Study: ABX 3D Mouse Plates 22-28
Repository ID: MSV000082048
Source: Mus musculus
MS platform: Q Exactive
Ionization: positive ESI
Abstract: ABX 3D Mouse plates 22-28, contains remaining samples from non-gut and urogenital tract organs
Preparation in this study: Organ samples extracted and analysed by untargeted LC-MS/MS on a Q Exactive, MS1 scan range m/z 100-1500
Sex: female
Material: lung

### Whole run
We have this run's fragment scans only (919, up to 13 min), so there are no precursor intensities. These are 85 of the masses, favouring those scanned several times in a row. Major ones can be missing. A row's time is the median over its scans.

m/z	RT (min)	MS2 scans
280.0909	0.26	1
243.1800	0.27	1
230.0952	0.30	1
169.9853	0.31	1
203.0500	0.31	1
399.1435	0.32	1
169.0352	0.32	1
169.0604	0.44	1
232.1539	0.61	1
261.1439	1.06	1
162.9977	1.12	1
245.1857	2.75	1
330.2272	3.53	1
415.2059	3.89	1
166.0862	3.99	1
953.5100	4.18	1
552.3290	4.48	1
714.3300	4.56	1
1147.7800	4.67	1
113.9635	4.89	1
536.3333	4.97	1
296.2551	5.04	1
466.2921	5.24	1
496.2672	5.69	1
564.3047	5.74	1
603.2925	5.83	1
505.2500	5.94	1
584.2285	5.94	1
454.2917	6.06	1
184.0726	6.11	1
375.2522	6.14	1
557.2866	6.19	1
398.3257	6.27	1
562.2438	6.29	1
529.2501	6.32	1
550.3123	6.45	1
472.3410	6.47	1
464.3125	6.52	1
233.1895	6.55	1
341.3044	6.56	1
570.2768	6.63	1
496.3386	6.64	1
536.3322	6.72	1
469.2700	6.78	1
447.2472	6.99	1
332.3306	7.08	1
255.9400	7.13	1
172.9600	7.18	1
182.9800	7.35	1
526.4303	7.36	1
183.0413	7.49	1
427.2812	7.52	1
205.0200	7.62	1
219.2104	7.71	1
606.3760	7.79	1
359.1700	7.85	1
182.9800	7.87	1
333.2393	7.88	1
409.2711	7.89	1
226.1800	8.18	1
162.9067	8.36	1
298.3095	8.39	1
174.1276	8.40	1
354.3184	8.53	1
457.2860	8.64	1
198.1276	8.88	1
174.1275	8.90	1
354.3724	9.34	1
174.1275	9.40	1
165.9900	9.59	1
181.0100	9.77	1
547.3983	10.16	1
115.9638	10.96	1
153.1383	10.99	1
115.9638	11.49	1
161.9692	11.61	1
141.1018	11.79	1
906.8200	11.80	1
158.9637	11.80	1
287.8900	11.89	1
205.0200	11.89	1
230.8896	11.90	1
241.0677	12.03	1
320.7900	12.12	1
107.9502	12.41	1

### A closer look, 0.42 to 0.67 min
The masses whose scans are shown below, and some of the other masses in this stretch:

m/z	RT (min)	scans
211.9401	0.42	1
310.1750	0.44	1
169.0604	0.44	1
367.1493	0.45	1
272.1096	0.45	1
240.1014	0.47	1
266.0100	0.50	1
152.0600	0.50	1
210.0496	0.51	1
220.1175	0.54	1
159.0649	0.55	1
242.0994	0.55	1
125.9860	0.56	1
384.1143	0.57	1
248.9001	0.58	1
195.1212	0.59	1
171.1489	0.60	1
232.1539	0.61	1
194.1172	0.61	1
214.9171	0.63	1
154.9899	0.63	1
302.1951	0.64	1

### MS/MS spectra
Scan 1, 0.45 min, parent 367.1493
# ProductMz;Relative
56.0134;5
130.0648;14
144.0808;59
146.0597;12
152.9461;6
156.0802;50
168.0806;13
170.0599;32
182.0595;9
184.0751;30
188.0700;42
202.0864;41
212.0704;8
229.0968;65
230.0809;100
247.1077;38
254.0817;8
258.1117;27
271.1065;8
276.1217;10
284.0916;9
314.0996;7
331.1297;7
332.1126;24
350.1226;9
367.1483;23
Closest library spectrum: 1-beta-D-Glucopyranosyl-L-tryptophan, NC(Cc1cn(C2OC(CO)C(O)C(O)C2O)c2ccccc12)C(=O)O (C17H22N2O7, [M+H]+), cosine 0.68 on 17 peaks; too weak to name it. Ranked ion formulas (unconfirmed): C17H23N2O7+, score 0.88. Top candidate: [M+H]+ of C17H22N2O7. Assuming C17H23N2O7+: fragments: 350.1226 C17H20NO7+, 332.1126 C17H18NO6+, 284.0916 C16H14NO4+, 276.1217 C15H18NO4+, 271.1065 C15H15N2O3+, 258.1117 C15H16NO3+, 254.0817 C15H12NO3+, 247.1077 C13H15N2O3+, 230.0809 C13H12NO3+, 229.0968 C13H13N2O2+, 202.0864 C12H12NO2+, 188.0700 C11H10NO2+, 184.0751 C12H10NO+, 182.0595 C12H8NO+, 170.0599 C11H8NO+, 168.0806 C12H10N+, 156.0802 C11H10N+, 146.0597 C9H8NO+, 144.0808 C10H10N+, 130.0648 C9H8N+, 56.0134 C2H2NO+. Precursor loses H2O + NH3 to 332.1126.

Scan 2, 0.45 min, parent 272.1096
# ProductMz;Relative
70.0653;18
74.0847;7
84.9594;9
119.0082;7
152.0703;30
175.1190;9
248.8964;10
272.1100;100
Best ion formula, uncertain: C10H19NNaO6+. This ion alone may not settle the call. (p = 0.74).
Peak formulas, by exact mass:
  m/z 70.0653 C4H8N+
  m/z 152.0703 C8H10NO2+
  m/z 272.1100 precursor

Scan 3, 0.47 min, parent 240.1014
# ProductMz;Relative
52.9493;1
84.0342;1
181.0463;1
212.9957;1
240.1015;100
Best ion formula, uncertain: C15H14NO2+.

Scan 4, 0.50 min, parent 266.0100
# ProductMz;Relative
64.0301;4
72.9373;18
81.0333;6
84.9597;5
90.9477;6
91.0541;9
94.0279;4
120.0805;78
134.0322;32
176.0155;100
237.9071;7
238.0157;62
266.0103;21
Likely iron adduct ion: FeC10H12NO4+. This scan alone may not settle the call. (p = 0.72)

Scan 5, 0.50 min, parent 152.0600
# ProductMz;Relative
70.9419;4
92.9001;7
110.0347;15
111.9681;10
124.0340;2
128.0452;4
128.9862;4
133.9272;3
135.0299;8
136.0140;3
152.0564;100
Not annotated.

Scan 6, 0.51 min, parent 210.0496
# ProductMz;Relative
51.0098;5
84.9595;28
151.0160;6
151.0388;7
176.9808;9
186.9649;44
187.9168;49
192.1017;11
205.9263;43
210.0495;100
Likely inorganic or metal-containing ion. (p = 0.80)

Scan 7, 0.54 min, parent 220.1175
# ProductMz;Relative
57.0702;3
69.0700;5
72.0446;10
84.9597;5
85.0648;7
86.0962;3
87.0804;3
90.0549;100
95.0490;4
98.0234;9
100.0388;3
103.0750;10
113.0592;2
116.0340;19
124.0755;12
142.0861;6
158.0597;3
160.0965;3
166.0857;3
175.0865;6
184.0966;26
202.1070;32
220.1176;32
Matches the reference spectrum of pantothenic acid. Formula C9H17NO5, ion [M+H]+, structure CC(C)(CO)C(O)C(=O)NCCC(=O)O. Isomers are not excluded. Belongs to Organic oxygen compounds / Organooxygen compounds.
Peak formulas, by exact mass:
  m/z 57.0702 C4H9+
  m/z 69.0700 C5H9+
  m/z 72.0446 C3H6NO+
  m/z 85.0648 C5H9O+
  m/z 86.0962 C5H12N+
  m/z 87.0804 C5H11O+
  m/z 90.0549 C3H8NO2+
  m/z 95.0490 C6H7O+
  m/z 98.0234 C4H4NO2+
  m/z 100.0388 C4H6NO2+
  m/z 103.0750 C5H11O2+
  m/z 113.0592 C6H9O2+
  m/z 116.0340 C4H6NO3+
  m/z 124.0755 C7H10NO+
  m/z 142.0861 C7H12NO2+ (C2H6O3 lost)
  m/z 160.0965 C7H14NO3+ (C2H4O2 lost)
  m/z 166.0857 C9H12NO2+ (3 H2O lost)
  m/z 184.0966 C9H14NO3+ (2 H2O lost)
  m/z 202.1070 C9H16NO4+ (H2O lost)
  m/z 220.1176 precursor

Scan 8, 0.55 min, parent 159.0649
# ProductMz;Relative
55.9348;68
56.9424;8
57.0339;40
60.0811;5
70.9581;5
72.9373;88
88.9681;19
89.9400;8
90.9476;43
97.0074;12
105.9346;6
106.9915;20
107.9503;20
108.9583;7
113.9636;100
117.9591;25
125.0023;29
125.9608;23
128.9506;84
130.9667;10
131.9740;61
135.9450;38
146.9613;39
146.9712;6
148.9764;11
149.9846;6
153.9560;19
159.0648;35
Best ion formula, uncertain: C7H11O4+. This scan alone may not settle the call. Some main peaks are unassigned, so the spectrum may be mixed.

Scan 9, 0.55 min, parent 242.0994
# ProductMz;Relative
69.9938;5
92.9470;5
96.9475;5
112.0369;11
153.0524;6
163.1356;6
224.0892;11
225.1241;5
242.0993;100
Comes out with scan 7, and together they fit one molecule, C9H17NO5, as [M+H]+ there and [M+Na]+ here. [M+Na]+ of C9H17NO5; best candidate, uncertain: pantothenic acid, CC(C)(CO)C(O)C(=O)NCCC(=O)O. (p = 0.62).
Candidates for C9H17NO5 [M+Na]+, with the chance of each:
  pantothenic acid, CC(C)(CO)C(O)C(=O)NCCC(=O)O 0.62
  none of these 0.38
Peak formulas, by exact mass:
  m/z 112.0369 C3H7NNaO2+
  m/z 153.0524 C6H10NaO3+ (C3H7NO2 lost)
  m/z 224.0892 C9H15NNaO4+ (H2O lost)
  m/z 242.0993 precursor

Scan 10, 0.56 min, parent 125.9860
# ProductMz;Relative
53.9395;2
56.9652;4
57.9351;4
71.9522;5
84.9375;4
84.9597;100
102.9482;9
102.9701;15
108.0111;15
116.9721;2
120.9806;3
Likely inorganic or metal-containing ion. (p = 0.80)

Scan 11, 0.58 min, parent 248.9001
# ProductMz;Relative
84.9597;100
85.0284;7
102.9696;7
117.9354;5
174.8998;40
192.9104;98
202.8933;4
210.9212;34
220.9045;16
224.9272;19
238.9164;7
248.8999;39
Likely inorganic or metal-containing ion. (p = 0.80)

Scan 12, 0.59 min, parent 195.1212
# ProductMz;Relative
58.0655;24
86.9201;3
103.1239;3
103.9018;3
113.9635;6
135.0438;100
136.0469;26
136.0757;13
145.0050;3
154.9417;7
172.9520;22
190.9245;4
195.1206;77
C11H16NO2+; most likely C11H16NO2 as [M]+. No structure assigned. The selected precursor is its M+1 isotope peak. (p = 0.78)

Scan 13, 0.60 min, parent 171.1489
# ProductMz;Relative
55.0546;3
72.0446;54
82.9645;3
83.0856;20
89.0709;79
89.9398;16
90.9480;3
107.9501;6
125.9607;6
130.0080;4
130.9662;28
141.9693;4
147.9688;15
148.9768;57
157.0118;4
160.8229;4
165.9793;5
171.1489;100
[M+H]+ of C9H18N2O; best candidate, uncertain: 3-Cyclohexyl-1,1-dimethylurea, CN(C)C(=O)NC1CCCCC1. (p = 0.59).
Candidates for C9H18N2O [M+H]+, with the chance of each:
  3-Cyclohexyl-1,1-dimethylurea, CN(C)C(=O)NC1CCCCC1 0.59
  none of these 0.41
Peak formulas, by exact mass:
  m/z 72.0446 C3H6NO+ (C6H13N lost)
  m/z 83.0856 C6H11+ (C3H8N2O lost)
  m/z 89.0709 C3H9N2O+ (C6H10 lost)
  m/z 171.1489 precursor

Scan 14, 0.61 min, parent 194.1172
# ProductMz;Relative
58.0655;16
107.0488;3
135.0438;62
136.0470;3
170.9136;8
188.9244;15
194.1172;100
Tentatively (4-carboxyphenyl)methyl-trimethylazanium, C[N+](C)(C)Cc1ccc(C(=O)O)cc1 or a related isomer (C11H16NO2, [M]+). (p = 0.52). Likely class: Benzene and substituted derivatives.
Candidates for C11H16NO2 [M]+, with the chance of each:
  (4-carboxyphenyl)methyl-trimethylazanium, C[N+](C)(C)Cc1ccc(C(=O)O)cc1 0.39
  (3-carboxyphenyl)methyl-trimethylazanium, C[N+](C)(C)Cc1cccc(C(=O)O)c1 0.03
  none of these 0.58
Peak formulas, by exact mass:
  m/z 58.0655 C3H8N+
  m/z 107.0488 C7H7O+ (C4H9NO lost)
  m/z 135.0438 C8H7O2+ (C3H9N lost)
  m/z 194.1172 precursor

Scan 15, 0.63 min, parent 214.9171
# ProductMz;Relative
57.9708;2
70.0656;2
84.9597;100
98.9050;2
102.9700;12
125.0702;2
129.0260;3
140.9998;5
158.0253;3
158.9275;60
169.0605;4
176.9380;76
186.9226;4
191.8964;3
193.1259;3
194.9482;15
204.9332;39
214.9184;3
Likely inorganic or metal-containing ion. (p = 0.80)

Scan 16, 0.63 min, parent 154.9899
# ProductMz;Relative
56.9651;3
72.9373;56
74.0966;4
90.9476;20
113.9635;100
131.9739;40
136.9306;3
Likely inorganic or metal-containing ion. (p = 0.80)

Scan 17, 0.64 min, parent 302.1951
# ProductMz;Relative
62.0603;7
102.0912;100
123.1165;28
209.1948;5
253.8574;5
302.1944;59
C15H28NO5+; most likely C15H27NO5 as [M+H]+. No structure assigned. (p = 0.86).
Candidates for C15H27NO5 [M+H]+, with the chance of each:
  CC1(C)CC(OC(=O)CCC(=O)O)CC(C)(C)N1CCO 0.51
  none of these 0.49
Peak formulas, by exact mass:
  m/z 62.0603 C2H8NO+
  m/z 102.0912 C5H12NO+
  m/z 123.1165 C9H15+
  m/z 302.1944 precursor

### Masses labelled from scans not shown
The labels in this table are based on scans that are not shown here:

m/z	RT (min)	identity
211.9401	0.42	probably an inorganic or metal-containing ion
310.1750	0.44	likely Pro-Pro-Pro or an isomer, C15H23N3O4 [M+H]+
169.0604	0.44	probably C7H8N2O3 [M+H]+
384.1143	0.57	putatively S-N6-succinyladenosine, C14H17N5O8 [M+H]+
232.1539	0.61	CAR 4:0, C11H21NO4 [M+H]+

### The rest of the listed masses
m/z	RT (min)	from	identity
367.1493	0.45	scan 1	no label
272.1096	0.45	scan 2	tentatively C10H19NNaO6+
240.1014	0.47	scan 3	tentatively C15H14NO2+
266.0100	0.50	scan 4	probably an iron adduct ion
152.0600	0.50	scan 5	no label
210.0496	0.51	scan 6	probably an inorganic or metal-containing ion
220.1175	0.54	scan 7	putatively pantothenic acid, C9H17NO5 [M+H]+
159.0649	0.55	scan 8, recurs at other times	tentatively C7H11O4+ (the spectrum may be mixed) (perhaps background, or a peak's tail)
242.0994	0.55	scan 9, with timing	probably [M+Na]+ of the molecule that gives 220.1175 (putatively pantothenic acid)
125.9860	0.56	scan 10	probably an inorganic or metal-containing ion
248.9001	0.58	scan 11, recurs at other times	probably an inorganic or metal-containing ion (perhaps background, or a peak's tail)
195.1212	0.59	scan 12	perhaps an isotope peak of C11H16NO2+
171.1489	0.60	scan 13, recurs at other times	tentatively 3-Cyclohexyl-1,1-dimethylurea, C9H18N2O [M+H]+ (perhaps background, or a peak's tail)
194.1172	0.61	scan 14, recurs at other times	tentatively (4-carboxyphenyl)methyl-trimethylazanium or an isomer, C11H16NO2 [M]+, usually a lab contaminant (perhaps background, or a peak's tail)
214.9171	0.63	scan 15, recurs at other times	probably an inorganic or metal-containing ion (perhaps background, or a peak's tail)
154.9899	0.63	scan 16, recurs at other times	probably an inorganic or metal-containing ion (perhaps background, or a peak's tail)
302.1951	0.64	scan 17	probably C15H27NO5 [M+H]+

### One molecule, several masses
- At 0.54 min, 2 masses probably come from one molecule, putatively pantothenic acid (C9H17NO5): 220.1175 [M+H]+ and 242.0994 [M+Na]+.